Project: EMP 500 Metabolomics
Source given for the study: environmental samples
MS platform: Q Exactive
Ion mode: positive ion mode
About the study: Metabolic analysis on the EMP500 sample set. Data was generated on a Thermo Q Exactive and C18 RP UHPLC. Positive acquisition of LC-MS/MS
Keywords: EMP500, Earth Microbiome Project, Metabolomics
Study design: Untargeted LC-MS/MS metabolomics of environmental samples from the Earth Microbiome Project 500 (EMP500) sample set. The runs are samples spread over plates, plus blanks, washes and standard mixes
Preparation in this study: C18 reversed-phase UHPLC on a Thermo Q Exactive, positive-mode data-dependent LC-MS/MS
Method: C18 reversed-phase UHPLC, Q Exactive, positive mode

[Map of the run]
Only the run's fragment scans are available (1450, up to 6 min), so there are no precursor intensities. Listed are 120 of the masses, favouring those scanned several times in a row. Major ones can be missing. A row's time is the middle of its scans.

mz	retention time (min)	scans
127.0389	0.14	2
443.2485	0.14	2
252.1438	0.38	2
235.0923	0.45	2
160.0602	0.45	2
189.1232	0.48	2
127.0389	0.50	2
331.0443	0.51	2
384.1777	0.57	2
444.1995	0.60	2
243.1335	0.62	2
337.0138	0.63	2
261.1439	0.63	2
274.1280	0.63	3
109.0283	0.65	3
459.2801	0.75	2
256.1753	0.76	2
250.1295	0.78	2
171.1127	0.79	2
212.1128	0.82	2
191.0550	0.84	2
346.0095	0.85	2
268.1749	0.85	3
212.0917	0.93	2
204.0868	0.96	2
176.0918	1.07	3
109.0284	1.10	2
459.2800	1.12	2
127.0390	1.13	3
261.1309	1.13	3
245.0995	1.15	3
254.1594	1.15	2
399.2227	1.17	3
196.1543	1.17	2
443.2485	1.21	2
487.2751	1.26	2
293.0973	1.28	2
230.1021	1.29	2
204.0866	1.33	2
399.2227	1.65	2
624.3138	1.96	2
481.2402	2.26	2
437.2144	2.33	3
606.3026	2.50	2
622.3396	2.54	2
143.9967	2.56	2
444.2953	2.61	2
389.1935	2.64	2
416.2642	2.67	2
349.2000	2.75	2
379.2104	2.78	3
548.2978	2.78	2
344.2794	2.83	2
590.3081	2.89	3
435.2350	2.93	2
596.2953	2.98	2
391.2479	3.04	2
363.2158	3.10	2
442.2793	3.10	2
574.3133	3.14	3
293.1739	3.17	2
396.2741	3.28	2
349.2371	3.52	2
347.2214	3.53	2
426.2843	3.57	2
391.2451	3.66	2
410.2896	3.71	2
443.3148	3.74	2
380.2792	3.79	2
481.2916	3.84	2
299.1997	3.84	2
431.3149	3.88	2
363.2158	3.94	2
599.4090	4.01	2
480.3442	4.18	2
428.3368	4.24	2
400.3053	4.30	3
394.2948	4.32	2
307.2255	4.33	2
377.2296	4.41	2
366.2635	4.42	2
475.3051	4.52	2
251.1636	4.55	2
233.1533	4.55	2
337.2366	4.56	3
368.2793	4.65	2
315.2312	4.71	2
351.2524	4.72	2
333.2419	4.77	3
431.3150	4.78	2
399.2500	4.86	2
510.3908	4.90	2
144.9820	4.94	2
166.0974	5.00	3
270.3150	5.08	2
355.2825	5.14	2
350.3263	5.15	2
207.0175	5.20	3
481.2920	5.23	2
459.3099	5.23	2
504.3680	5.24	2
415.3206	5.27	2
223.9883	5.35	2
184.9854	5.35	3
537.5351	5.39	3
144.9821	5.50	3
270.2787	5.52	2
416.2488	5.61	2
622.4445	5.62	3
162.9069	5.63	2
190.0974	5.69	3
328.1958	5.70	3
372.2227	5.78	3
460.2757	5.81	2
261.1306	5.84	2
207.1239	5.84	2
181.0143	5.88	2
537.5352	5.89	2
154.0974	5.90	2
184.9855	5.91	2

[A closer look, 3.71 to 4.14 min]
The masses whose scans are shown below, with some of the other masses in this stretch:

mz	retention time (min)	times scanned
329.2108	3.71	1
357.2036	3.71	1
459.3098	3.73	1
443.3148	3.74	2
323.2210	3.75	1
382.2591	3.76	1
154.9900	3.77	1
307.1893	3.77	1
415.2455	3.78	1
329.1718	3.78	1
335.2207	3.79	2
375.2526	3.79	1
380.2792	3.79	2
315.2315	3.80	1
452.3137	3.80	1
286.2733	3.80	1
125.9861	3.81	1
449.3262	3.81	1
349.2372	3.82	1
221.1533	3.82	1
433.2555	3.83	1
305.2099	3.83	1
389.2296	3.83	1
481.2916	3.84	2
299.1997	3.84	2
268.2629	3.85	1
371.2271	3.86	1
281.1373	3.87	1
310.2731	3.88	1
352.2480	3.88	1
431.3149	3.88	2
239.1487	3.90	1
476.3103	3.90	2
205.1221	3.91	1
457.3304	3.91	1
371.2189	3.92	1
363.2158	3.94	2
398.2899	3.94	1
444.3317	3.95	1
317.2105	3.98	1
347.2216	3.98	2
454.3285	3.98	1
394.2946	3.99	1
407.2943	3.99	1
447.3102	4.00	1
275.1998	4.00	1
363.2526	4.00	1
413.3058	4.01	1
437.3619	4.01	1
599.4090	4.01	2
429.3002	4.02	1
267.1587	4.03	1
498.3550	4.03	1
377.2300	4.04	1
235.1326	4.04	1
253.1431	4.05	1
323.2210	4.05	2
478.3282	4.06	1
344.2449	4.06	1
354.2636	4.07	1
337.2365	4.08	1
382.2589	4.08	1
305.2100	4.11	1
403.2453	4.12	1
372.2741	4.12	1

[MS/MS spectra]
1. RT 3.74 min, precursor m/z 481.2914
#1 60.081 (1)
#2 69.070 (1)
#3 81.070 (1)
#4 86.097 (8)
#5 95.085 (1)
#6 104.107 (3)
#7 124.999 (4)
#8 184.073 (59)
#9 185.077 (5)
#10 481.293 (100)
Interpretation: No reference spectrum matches. Formula: undetermined. Low-mass fragments fit 104.107 C5H14NO+, 86.097 C5H12N+.

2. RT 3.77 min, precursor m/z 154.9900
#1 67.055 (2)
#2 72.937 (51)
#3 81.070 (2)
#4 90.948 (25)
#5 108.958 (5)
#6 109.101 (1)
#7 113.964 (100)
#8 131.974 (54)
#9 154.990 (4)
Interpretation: Likely inorganic or metal-containing ion. (p = 0.80)

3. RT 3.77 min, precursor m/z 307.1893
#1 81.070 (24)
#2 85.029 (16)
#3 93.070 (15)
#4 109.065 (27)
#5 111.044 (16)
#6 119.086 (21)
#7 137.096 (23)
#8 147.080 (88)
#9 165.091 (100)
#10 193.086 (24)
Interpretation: Ion formula C18H27O4+; adduct and structure open. (p = 0.98).
Fragment ions: m/z 193.086 C11H13O3+; m/z 165.091 C10H13O2+; m/z 147.080 C10H11O+; m/z 137.096 C9H13O+; m/z 119.086 C9H11+; m/z 111.044 C6H7O2+; m/z 109.065 C7H9O+; m/z 93.070 C7H9+; m/z 85.029 C4H5O2+; m/z 81.070 C6H9+

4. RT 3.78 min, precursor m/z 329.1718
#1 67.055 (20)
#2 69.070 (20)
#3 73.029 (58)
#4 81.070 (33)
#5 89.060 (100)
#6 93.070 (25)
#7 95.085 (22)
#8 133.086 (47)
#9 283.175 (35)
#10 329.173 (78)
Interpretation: Ion formula C18H26NaO4+; adduct and structure open. This ion alone may not settle the call. (p = 0.96).
Fragment ions: m/z 329.173 precursor; m/z 95.085 C7H11+; m/z 93.070 C7H9+; m/z 81.070 C6H9+; m/z 73.029 C3H5O2+; m/z 69.070 C5H9+; m/z 67.055 C5H7+

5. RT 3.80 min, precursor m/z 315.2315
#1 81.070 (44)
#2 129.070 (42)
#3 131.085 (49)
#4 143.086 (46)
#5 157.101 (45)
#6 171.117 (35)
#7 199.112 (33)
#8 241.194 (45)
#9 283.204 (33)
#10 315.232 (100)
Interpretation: Ion formula C21H31O2+; adduct and structure open. (p = 1.00).
Fragment ions: m/z 315.232 precursor; m/z 283.204 C20H27O+ loss of CH4O; m/z 241.194 C18H25+ loss of C3H6O2; m/z 199.112 C14H15O+; m/z 171.117 C13H15+; m/z 157.101 C12H13+; m/z 143.086 C11H11+; m/z 131.085 C10H11+; m/z 129.070 C10H9+; m/z 81.070 C6H9+

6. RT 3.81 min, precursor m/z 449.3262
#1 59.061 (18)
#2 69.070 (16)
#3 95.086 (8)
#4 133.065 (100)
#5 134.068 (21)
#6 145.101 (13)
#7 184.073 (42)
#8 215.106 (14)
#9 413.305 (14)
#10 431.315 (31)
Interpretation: Precursor ion composition C27H45O5+; no structure assigned.
Fragment ions: m/z 431.315 C27H43O4+ loss of H2O; m/z 413.305 C27H41O3+ loss of 2 H2O; m/z 215.106 C14H15O2+; m/z 145.101 C11H13+; m/z 133.065 C9H9O+; m/z 95.086 C7H11+; m/z 69.070 C5H9+

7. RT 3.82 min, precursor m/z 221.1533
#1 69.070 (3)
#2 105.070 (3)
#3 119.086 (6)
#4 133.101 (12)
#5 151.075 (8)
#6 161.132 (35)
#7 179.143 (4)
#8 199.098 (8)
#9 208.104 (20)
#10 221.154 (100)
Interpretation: Ion formula C14H21O2+; adduct and structure open. (p = 0.99).
Fragment ions: m/z 221.154 precursor; m/z 179.143 C12H19O+ loss of C2H2O; m/z 161.132 C12H17+ loss of C2H4O2; m/z 151.075 C9H11O2+ loss of C5H10; m/z 133.101 C10H13+ loss of C4H8O2; m/z 119.086 C9H11+; m/z 105.070 C8H9+; m/z 69.070 C5H9+

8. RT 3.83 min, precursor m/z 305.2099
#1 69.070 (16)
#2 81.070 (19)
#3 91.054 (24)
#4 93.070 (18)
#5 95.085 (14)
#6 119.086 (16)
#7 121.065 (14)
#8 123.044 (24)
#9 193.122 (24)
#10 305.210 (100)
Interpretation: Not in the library, but it fragments like FA 18:4 offset by +27.9949 = +CO. (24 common, 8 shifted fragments) That gives C19H28O3 ([M+H]+). Treat the relationship as a lead only.
Fragment ions: m/z 305.210 precursor; m/z 193.122 C12H17O2+; m/z 123.044 C7H7O2+; m/z 121.065 C8H9O+; m/z 119.086 C9H11+; m/z 95.085 C7H11+; m/z 93.070 C7H9+; m/z 91.054 C7H7+; m/z 81.070 C6H9+; m/z 69.070 C5H9+

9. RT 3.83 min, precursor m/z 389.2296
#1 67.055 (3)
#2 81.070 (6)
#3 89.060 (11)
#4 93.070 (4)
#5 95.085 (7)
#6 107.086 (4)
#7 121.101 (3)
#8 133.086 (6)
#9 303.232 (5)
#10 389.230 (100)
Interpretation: Ion C21H34NaO5+, likely [M+Na]+ of C21H34O5; structure open. (p = 0.91).
Fragment ions: m/z 389.230 precursor; m/z 303.232 C20H31O2+ loss of CH3NaO3; m/z 121.101 C9H13+; m/z 107.086 C8H11+; m/z 95.085 C7H11+; m/z 93.070 C7H9+; m/z 81.070 C6H9+; m/z 67.055 C5H7+

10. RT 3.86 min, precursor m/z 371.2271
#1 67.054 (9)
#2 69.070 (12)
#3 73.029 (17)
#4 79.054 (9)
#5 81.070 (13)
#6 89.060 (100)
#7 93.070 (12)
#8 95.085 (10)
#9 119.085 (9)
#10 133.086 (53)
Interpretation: Best ion formula, uncertain: C16H35O9+. (p = 0.57).
Fragment ions: m/z 133.086 C6H13O3+; m/z 119.085 C9H11+; m/z 95.085 C7H11+; m/z 93.070 C7H9+; m/z 89.060 C4H9O2+; m/z 81.070 C6H9+; m/z 79.054 C6H7+; m/z 73.029 C3H5O2+; m/z 69.070 C5H9+; m/z 67.054 C5H7+

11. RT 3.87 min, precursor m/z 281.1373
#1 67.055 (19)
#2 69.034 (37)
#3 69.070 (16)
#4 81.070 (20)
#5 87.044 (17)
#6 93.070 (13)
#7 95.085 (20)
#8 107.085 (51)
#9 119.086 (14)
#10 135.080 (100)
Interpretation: Ion formula C15H21O5+; adduct and structure open. (p = 1.00).
Possible structures for C15H22O6 [M+H-H2O]+ (probability): Cc1ccc(C2OC(CO)C(O)C(C(O)CO)O2)cc1C: 18%; Cc1ccc(C2OCC(O)C(C(O)C(O)CO)O2)cc1C: 8%; something else: 74%
Fragment ions: m/z 135.080 C9H11O+; m/z 119.086 C9H11+; m/z 107.085 C8H11+; m/z 95.085 C7H11+; m/z 93.070 C7H9+; m/z 87.044 C4H7O2+; m/z 81.070 C6H9+; m/z 69.070 C5H9+; m/z 69.034 C4H5O+; m/z 67.055 C5H7+

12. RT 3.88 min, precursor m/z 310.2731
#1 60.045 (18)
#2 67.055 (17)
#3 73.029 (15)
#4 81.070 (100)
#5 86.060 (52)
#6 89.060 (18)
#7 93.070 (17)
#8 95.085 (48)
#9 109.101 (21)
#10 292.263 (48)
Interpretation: Ion formula C19H36NO2+; adduct and structure open. (p = 1.00).
Fragment ions: m/z 292.263 C19H34NO+ loss of H2O; m/z 109.101 C8H13+; m/z 95.085 C7H11+; m/z 93.070 C7H9+; m/z 86.060 C4H8NO+; m/z 81.070 C6H9+; m/z 73.029 C3H5O2+; m/z 67.055 C5H7+; m/z 60.045 C2H6NO+

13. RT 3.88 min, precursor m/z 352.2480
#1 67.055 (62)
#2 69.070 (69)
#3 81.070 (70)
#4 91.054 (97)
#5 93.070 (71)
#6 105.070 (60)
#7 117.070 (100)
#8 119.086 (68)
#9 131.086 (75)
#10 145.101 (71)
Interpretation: Ion C20H34NO4+, likely [M+NH4]+ of C20H30O4; structure open. (p = 0.96).
Fragment ions: m/z 145.101 C11H13+; m/z 131.086 C10H11+; m/z 119.086 C9H11+; m/z 117.070 C9H9+; m/z 105.070 C8H9+; m/z 93.070 C7H9+; m/z 91.054 C7H7+; m/z 81.070 C6H9+; m/z 69.070 C5H9+; m/z 67.055 C5H7+

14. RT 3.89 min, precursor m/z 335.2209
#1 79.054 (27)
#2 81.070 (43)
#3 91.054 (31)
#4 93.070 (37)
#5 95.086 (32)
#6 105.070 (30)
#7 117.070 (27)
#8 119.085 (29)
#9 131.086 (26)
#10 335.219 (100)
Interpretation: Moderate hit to 7-hydroxy-1,4a-dimethyl-9-oxo-7-propan-2-yl-2,3,4,4b,5,6,10,10a-octahydrophenanthrene-1-carboxylic acid, CC(C)C1(O)C=C2C(=O)CC3C(C)(C(=O)O)CCCC3(C)C2CC1; C20H30O4 as [M+H]+. The formula is firmer than the structure. Compound class: Prenol lipids.
Fragment ions: m/z 335.219 precursor; m/z 131.086 C10H11+; m/z 119.085 C9H11+; m/z 117.070 C9H9+; m/z 105.070 C8H9+; m/z 95.086 C7H11+; m/z 93.070 C7H9+; m/z 91.054 C7H7+; m/z 81.070 C6H9+; m/z 79.054 C6H7+

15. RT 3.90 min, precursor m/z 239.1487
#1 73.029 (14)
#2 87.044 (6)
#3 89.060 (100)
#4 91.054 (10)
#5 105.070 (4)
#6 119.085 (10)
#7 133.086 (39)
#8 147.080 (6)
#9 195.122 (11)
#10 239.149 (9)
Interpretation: [M+H]+ of C10H22O6, probably pentaethylene glycol, OCCOCCOCCOCCOCCO. (p = 0.85). Class: Organooxygen compounds.
Possible structures for C10H22O6 [M+H]+ (probability): pentaethylene glycol, OCCOCCOCCOCCOCCO: 85%; something else: 15%
Fragment ions: m/z 239.149 precursor; m/z 195.122 C8H19O5+ loss of C2H4O; m/z 133.086 C6H13O3+ from *CCOCCOCCO; m/z 119.085 C9H11+; m/z 105.070 C8H9+; m/z 91.054 C7H7+; m/z 89.060 C4H9O2+ from *CCOCCO; m/z 87.044 C4H7O2+; m/z 73.029 C3H5O2+

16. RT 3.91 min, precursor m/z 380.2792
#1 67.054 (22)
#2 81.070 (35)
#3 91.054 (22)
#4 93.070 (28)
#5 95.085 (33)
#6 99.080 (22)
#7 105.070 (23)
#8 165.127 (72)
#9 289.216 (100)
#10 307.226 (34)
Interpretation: Ion formula C22H38NO4+; adduct and structure open. (p = 1.00).
Fragment ions: m/z 307.226 C19H31O3+ loss of C3H7NO; m/z 289.216 C19H29O2+ loss of C3H9NO2; m/z 165.127 C11H17O+; m/z 105.070 C8H9+; m/z 99.080 C6H11O+; m/z 95.085 C7H11+; m/z 93.070 C7H9+; m/z 91.054 C7H7+; m/z 81.070 C6H9+; m/z 67.054 C5H7+

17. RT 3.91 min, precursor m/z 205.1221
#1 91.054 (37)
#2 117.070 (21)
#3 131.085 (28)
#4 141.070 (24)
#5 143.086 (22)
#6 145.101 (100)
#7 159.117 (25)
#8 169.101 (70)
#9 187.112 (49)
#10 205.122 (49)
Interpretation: Ion formula C13H17O2+; adduct and structure open. (p = 0.99).
Fragment ions: m/z 205.122 precursor; m/z 187.112 C13H15O+ loss of H2O; m/z 169.101 C13H13+ loss of 2 H2O; m/z 159.117 C12H15+ loss of CH2O2; m/z 145.101 C11H13+ loss of C2H4O2; m/z 143.086 C11H11+ loss of C2H6O2; m/z 141.070 C11H9+; m/z 131.085 C10H11+ loss of C3H6O2; m/z 117.070 C9H9+ loss of C4H8O2; m/z 91.054 C7H7+

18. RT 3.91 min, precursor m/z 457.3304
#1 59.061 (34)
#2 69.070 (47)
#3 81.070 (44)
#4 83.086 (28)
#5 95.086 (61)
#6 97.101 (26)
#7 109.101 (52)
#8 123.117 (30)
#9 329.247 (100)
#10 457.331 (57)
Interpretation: Ion formula C29H45O4+; adduct and structure open. (p = 0.94).
Fragment ions: m/z 457.331 precursor; m/z 329.247 C22H33O2+; m/z 123.117 C9H15+; m/z 109.101 C8H13+; m/z 97.101 C7H13+; m/z 95.086 C7H11+; m/z 83.086 C6H11+; m/z 81.070 C6H9+; m/z 69.070 C5H9+

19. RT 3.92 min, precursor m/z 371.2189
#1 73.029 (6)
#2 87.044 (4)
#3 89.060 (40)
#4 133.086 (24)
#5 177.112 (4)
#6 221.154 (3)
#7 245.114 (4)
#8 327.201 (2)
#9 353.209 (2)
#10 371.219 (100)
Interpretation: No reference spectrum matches. Formula candidates: C16H36O7P+ 0.73; C18H31N2O6+ 0.14. The first would be C16H35O7P as [M+H]+. Under C16H36O7P+: peaks explained: 353.209 C16H34O6P+, 245.114 C8H22O6P+, 221.154 C14H21O2+, 177.112 C8H17O4+, 133.086 C6H13O3+, 89.060 C4H9O2+, 87.044 C4H7O2+, 73.029 C3H5O2+.

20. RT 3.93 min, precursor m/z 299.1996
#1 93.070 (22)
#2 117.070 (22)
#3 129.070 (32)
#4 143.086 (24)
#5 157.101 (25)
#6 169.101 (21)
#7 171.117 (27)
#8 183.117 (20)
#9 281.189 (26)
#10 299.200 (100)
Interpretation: Comes out with scan 14, and together they fit one molecule, C20H30O4, as [M+H]+ there and [M+H-2H2O]+ here. That would make the ion C20H27O2+.
Fragment ions: m/z 299.200 precursor; m/z 281.189 C20H25O+ loss of H2O; m/z 183.117 C14H15+; m/z 171.117 C13H15+; m/z 169.101 C13H13+; m/z 157.101 C12H13+; m/z 143.086 C11H11+; m/z 129.070 C10H9+; m/z 117.070 C9H9+; m/z 93.070 C7H9+

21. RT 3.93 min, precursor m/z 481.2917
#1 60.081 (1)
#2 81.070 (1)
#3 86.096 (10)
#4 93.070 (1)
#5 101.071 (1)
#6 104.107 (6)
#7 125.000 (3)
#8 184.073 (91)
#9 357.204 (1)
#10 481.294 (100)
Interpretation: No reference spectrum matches. Formula: undetermined. Low-mass fragments fit 104.107 C5H14NO+, 86.096 C5H12N+.

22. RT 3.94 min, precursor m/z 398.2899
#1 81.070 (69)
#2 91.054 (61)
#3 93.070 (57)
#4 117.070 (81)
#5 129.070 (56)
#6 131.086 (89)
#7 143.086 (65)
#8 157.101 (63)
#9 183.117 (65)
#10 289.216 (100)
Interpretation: Ion C22H40NO5+, likely [M+NH4]+ of C22H36O5; structure open. (p = 0.81).
Fragment ions: m/z 289.216 C19H29O2+; m/z 183.117 C14H15+; m/z 157.101 C12H13+; m/z 143.086 C11H11+; m/z 131.086 C10H11+; m/z 129.070 C10H9+; m/z 117.070 C9H9+; m/z 93.070 C7H9+; m/z 91.054 C7H7+; m/z 81.070 C6H9+

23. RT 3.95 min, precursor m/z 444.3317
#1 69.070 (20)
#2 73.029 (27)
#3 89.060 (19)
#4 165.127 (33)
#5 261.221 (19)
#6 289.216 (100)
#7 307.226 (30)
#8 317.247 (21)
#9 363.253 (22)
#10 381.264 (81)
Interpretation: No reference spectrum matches. Formula: undetermined. Low-mass fragments fit 165.127 C11H17O+, 89.060 C4H9O2+, 73.029 C3H5O2+, 69.070 C5H9+. Often a marker: 89.060 (polyethylene glycol unit); isomers are possible.

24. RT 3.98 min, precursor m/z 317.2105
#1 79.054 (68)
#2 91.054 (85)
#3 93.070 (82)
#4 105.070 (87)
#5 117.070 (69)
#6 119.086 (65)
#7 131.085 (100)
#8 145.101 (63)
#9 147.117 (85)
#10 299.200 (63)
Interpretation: Best ion formula, uncertain: C20H29O3+. (p = 0.81).
Fragment ions: m/z 299.200 C20H27O2+ loss of H2O; m/z 147.117 C11H15+; m/z 145.101 C11H13+; m/z 131.085 C10H11+; m/z 119.086 C9H11+; m/z 117.070 C9H9+; m/z 105.070 C8H9+; m/z 93.070 C7H9+; m/z 91.054 C7H7+; m/z 79.054 C6H7+

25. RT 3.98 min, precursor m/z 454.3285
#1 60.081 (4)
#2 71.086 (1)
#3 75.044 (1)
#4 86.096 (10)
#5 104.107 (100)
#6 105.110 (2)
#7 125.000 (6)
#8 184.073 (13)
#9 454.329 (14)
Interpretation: Likely the lipid LPC O-14:0 (C22H48NO6P, [M+H]+). (p = 0.81).
Fragment ions: m/z 454.329 precursor; m/z 184.073 C5H15NO4P+; m/z 125.000 C2H6O4P+; m/z 104.107 C5H14NO+; m/z 86.096 C5H12N+

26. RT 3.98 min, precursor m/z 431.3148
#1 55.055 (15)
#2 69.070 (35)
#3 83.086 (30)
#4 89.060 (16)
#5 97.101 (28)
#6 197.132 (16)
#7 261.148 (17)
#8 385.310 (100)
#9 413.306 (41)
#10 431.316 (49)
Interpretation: Ion formula C27H43O4+; adduct and structure open. (p = 1.00).
Fragment ions: m/z 431.316 precursor; m/z 413.306 C27H41O3+ loss of H2O; m/z 385.310 C26H41O2+ loss of CH2O2; m/z 261.148 C16H21O3+; m/z 197.132 C15H17+; m/z 97.101 C7H13+; m/z 83.086 C6H11+; m/z 69.070 C5H9+; m/z 55.055 C4H7+

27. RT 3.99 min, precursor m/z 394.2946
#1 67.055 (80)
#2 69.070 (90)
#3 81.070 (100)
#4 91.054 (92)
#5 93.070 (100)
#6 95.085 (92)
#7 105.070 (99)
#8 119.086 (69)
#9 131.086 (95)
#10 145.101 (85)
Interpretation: Ion formula C23H40NO4+; adduct and structure open. (p = 1.00).
Fragment ions: m/z 145.101 C11H13+; m/z 131.086 C10H11+; m/z 119.086 C9H11+; m/z 105.070 C8H9+; m/z 95.085 C7H11+; m/z 93.070 C7H9+; m/z 91.054 C7H7+; m/z 81.070 C6H9+; m/z 69.070 C5H9+; m/z 67.055 C5H7+

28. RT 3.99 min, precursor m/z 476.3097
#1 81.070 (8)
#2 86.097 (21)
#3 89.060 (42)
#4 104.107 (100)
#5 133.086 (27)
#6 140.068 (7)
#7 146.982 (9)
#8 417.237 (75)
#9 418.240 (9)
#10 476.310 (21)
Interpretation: Comes out with scan 25, and together they fit one molecule, C22H48NO6P, as [M+H]+ there and [M+Na]+ here. Likely the lipid LPC O-14:0 (C22H48NO6P, [M+Na]+). (p = 0.79).
Fragment ions: m/z 476.310 precursor; m/z 417.237 C19H39NaO6P+ loss of C3H9N; m/z 146.982 C2H5NaO4P+; m/z 140.068 C5H11NNaO2+; m/z 104.107 C5H14NO+; m/z 86.097 C5H12N+; m/z 81.070 C6H9+

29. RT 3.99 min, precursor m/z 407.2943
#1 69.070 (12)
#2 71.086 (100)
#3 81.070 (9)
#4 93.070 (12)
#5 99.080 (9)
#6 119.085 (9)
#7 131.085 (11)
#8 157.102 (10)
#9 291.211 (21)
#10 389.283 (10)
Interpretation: Best ion formula, uncertain: C28H39O2+. (p = 0.82).
Fragment ions: m/z 389.283 C28H37O+ loss of H2O; m/z 291.211 C22H27+; m/z 157.102 C12H13+; m/z 131.085 C10H11+; m/z 119.085 C9H11+; m/z 99.080 C6H11O+; m/z 93.070 C7H9+; m/z 81.070 C6H9+; m/z 71.086 C5H11+; m/z 69.070 C5H9+

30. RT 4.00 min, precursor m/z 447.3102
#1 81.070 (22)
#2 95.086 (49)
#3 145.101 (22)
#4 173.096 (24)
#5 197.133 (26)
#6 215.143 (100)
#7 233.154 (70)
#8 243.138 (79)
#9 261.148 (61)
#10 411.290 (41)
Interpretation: Best ion formula, uncertain: C27H43O5+. (p = 0.76).
Fragment ions: m/z 411.290 C27H39O3+ loss of 2 H2O; m/z 261.148 C16H21O3+; m/z 243.138 C16H19O2+; m/z 233.154 C15H21O2+; m/z 215.143 C15H19O+; m/z 197.133 C15H17+; m/z 173.096 C12H13O+; m/z 145.101 C11H13+; m/z 95.086 C7H11+; m/z 81.070 C6H9+

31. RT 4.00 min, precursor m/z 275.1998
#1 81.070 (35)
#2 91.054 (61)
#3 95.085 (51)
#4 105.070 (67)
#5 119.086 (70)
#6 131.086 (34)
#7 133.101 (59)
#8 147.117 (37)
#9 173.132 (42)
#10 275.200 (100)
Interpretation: Ion formula C18H27O2+; adduct and structure open. (p = 1.00). Class: Fatty Acyls.
Fragment ions: m/z 275.200 precursor; m/z 173.132 C13H17+; m/z 147.117 C11H15+; m/z 133.101 C10H13+; m/z 131.086 C10H11+; m/z 119.086 C9H11+; m/z 105.070 C8H9+; m/z 95.085 C7H11+; m/z 91.054 C7H7+; m/z 81.070 C6H9+

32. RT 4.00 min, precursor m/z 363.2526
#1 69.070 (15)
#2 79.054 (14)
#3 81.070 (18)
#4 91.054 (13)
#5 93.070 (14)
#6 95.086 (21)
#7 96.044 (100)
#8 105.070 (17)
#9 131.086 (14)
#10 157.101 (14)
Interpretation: Ion formula C22H35O4+; adduct and structure open. (p = 1.00).
Fragment ions: m/z 157.101 C12H13+; m/z 131.086 C10H11+; m/z 105.070 C8H9+; m/z 95.086 C7H11+; m/z 93.070 C7H9+; m/z 91.054 C7H7+; m/z 81.070 C6H9+; m/z 79.054 C6H7+; m/z 69.070 C5H9+

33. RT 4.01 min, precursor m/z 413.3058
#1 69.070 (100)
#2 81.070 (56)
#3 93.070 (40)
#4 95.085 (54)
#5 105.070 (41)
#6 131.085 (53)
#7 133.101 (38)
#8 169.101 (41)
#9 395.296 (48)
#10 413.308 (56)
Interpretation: Ion formula C27H41O3+; adduct and structure open. (p = 1.00). Class: Steroids and steroid derivatives.
Fragment ions: m/z 413.308 precursor; m/z 395.296 C27H39O2+ loss of H2O; m/z 169.101 C13H13+; m/z 133.101 C10H13+; m/z 131.085 C10H11+; m/z 105.070 C8H9+; m/z 95.085 C7H11+; m/z 93.070 C7H9+; m/z 81.070 C6H9+; m/z 69.070 C5H9+

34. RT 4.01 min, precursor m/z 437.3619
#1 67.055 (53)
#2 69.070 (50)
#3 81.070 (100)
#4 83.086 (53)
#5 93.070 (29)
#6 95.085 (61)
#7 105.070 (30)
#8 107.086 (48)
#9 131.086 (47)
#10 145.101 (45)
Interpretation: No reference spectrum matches. Formula: undetermined. Low-mass fragments fit 145.101 C11H13+, 131.086 C10H11+, 107.086 C8H11+, 105.070 C8H9+, 95.085 C7H11+, 93.070 C7H9+, 83.086 C6H11+, 81.070 C6H9+, 69.070 C5H9+, 67.055 C5H7+.

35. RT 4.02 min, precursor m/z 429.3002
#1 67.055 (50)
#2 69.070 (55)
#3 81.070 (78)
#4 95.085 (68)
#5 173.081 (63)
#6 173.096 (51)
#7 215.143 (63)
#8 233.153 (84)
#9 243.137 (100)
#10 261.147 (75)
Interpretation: Best ion formula, uncertain: C27H41O4+. (p = 0.83).
Fragment ions: m/z 261.147 C16H21O3+; m/z 243.137 C16H19O2+; m/z 233.153 C15H21O2+; m/z 215.143 C15H19O+; m/z 173.096 C12H13O+; m/z 173.081 C8H13O4+; m/z 95.085 C7H11+; m/z 81.070 C6H9+; m/z 69.070 C5H9+; m/z 67.055 C5H7+

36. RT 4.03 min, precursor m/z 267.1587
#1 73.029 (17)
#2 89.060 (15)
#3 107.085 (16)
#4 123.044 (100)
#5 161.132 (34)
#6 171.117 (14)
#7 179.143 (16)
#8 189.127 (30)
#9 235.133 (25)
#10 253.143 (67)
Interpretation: Ion C15H23O4+, likely [M+H]+ of C15H22O4; structure open. (p = 0.87).
Fragment ions: m/z 253.143 C14H21O4+ loss of CH2; m/z 235.133 C14H19O3+ loss of CH4O; m/z 189.127 C13H17O+ loss of C2H6O3; m/z 179.143 C12H19O+ loss of C3H4O3; m/z 171.117 C13H15+; m/z 161.132 C12H17+; m/z 123.044 C7H7O2+; m/z 107.085 C8H11+; m/z 73.029 C3H5O2+

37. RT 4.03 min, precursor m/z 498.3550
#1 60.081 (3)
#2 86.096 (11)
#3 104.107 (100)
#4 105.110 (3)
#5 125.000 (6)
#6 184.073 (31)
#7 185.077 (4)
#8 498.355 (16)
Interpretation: Ion C24H53NO7P+, likely [M+H]+ of C24H52NO7P; structure open. (p = 0.98). Class: Glycerophospholipids.
Fragment ions: m/z 498.355 precursor; m/z 184.073 C5H15NO4P+; m/z 125.000 C2H6O4P+; m/z 104.107 C5H14NO+; m/z 86.096 C5H12N+

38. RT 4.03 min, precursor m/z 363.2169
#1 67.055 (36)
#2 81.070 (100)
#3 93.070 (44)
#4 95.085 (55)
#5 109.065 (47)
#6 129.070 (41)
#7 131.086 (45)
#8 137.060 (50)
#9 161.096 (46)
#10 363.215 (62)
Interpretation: Ion C21H31O5+, likely [M+H]+ of C21H30O5; structure open. (p = 0.72).
Fragment ions: m/z 363.215 precursor; m/z 161.096 C11H13O+; m/z 137.060 C8H9O2+; m/z 131.086 C10H11+; m/z 129.070 C10H9+; m/z 109.065 C7H9O+; m/z 95.085 C7H11+; m/z 93.070 C7H9+; m/z 81.070 C6H9+; m/z 67.055 C5H7+

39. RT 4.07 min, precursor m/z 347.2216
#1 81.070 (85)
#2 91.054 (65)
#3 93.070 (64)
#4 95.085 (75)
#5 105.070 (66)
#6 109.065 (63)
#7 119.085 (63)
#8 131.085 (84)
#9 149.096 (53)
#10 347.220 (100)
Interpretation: Ion formula C21H31O4+; adduct and structure open. (p = 1.00).
Fragment ions: m/z 347.220 precursor; m/z 149.096 C10H13O+; m/z 131.085 C10H11+; m/z 119.085 C9H11+; m/z 109.065 C7H9O+; m/z 105.070 C8H9+; m/z 95.085 C7H11+; m/z 93.070 C7H9+; m/z 91.054 C7H7+; m/z 81.070 C6H9+

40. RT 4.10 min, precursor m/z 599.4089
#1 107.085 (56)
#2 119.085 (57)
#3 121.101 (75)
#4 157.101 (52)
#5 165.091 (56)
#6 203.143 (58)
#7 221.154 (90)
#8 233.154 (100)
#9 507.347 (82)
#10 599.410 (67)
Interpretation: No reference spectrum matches. Formula: undetermined. Low-mass fragments fit 157.101 C12H13+, 121.101 C9H13+, 119.085 C9H11+, 107.085 C8H11+.

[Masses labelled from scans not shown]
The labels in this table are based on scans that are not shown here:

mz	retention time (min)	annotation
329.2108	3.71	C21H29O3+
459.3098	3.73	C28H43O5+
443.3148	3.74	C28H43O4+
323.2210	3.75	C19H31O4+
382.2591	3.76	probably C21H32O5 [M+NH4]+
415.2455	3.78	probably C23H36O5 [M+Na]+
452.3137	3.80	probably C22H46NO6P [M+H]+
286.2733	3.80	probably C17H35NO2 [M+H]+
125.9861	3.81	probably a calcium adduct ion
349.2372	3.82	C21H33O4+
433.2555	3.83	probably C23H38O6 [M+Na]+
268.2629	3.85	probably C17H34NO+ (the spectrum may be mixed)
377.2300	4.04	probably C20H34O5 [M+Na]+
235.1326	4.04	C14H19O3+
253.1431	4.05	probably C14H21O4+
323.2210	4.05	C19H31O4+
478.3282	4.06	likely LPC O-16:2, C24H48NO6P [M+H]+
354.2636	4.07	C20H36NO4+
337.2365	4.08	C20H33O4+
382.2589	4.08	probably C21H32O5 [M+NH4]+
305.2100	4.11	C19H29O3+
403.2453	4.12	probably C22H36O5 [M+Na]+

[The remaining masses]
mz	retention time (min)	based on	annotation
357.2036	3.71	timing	probably [M+Na]+ of the molecule that gives 335.2207 (C20H30O4)
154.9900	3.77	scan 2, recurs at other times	probably an inorganic or metal-containing ion (perhaps background, or a peak's tail)
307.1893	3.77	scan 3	C18H27O4+
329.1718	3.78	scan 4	probably C18H26NaO4+
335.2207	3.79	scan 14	tentatively 7-hydroxy-1,4a-dimethyl-9-oxo-7-propan-2-yl-2,3,4,4b,5,6,10,10a-octahydrophenanthrene-1-carboxylic acid or an isomer, C20H30O4 [M+H]+
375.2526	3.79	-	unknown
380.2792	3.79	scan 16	C22H38NO4+
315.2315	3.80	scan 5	C21H31O2+
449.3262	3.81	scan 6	C27H45O5+
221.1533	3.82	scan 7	C14H21O2+
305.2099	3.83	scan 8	probably C19H28O3 [M+H]+
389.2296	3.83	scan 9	probably C21H34O5 [M+Na]+
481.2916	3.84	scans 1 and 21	unknown
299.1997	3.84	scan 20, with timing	probably [M+H-2H2O]+ of the molecule that gives 335.2207 (C20H30O4)
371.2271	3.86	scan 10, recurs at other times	tentatively C16H35O9+ (perhaps background, or a peak's tail)
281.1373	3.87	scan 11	C15H21O5+
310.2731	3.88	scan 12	C19H36NO2+
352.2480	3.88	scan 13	probably C20H30O4 [M+NH4]+
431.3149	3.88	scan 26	C27H43O4+
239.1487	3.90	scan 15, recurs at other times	likely pentaethylene glycol, C10H22O6 [M+H]+, usually a lab contaminant (perhaps background, or a peak's tail)
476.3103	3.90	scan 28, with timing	probably [M+Na]+ of the molecule that gives 454.3285 (likely LPC O-14:0)
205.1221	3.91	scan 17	C13H17O2+
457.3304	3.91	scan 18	C29H45O4+
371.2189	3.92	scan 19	unknown
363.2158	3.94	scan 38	probably C21H30O5 [M+H]+
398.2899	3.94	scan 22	probably C22H36O5 [M+NH4]+
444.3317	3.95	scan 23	unknown
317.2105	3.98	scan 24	tentatively C20H29O3+
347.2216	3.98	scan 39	C21H31O4+
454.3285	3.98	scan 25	likely LPC O-14:0, C22H48NO6P [M+H]+
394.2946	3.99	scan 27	C23H40NO4+
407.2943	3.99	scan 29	tentatively C28H39O2+
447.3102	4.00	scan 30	tentatively C27H43O5+
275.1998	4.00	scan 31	C18H27O2+
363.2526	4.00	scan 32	C22H35O4+
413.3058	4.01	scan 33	C27H41O3+
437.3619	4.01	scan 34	unknown
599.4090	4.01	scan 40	unknown
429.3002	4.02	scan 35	tentatively C27H41O4+
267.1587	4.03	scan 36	probably C15H22O4 [M+H]+
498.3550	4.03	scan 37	probably C24H52NO7P [M+H]+
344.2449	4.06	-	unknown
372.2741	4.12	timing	probably [M+NH4]+ of the molecule that gives 377.2300 (C20H34O5)

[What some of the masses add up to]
- At 3.79 min, 3 masses probably come from one molecule, tentatively 7-hydroxy-1,4a-dimethyl-9-oxo-7-propan-2-yl-2,3,4,4b,5,6,10,10a-octahydrophenanthrene-1-carboxylic acid or an isomer (C20H30O4): 335.2207 [M+H]+, 357.2036 [M+Na]+ and 299.1997 [M+H-2H2O]+.
- At 3.98 min, 2 masses probably come from one molecule, likely LPC O-14:0 (C22H48NO6P): 454.3285 [M+H]+ and 476.3103 [M+Na]+.
- At 4.04 min, 2 masses probably come from one molecule, C20H34O5: 377.2300 [M+Na]+ and 372.2741 [M+NH4]+.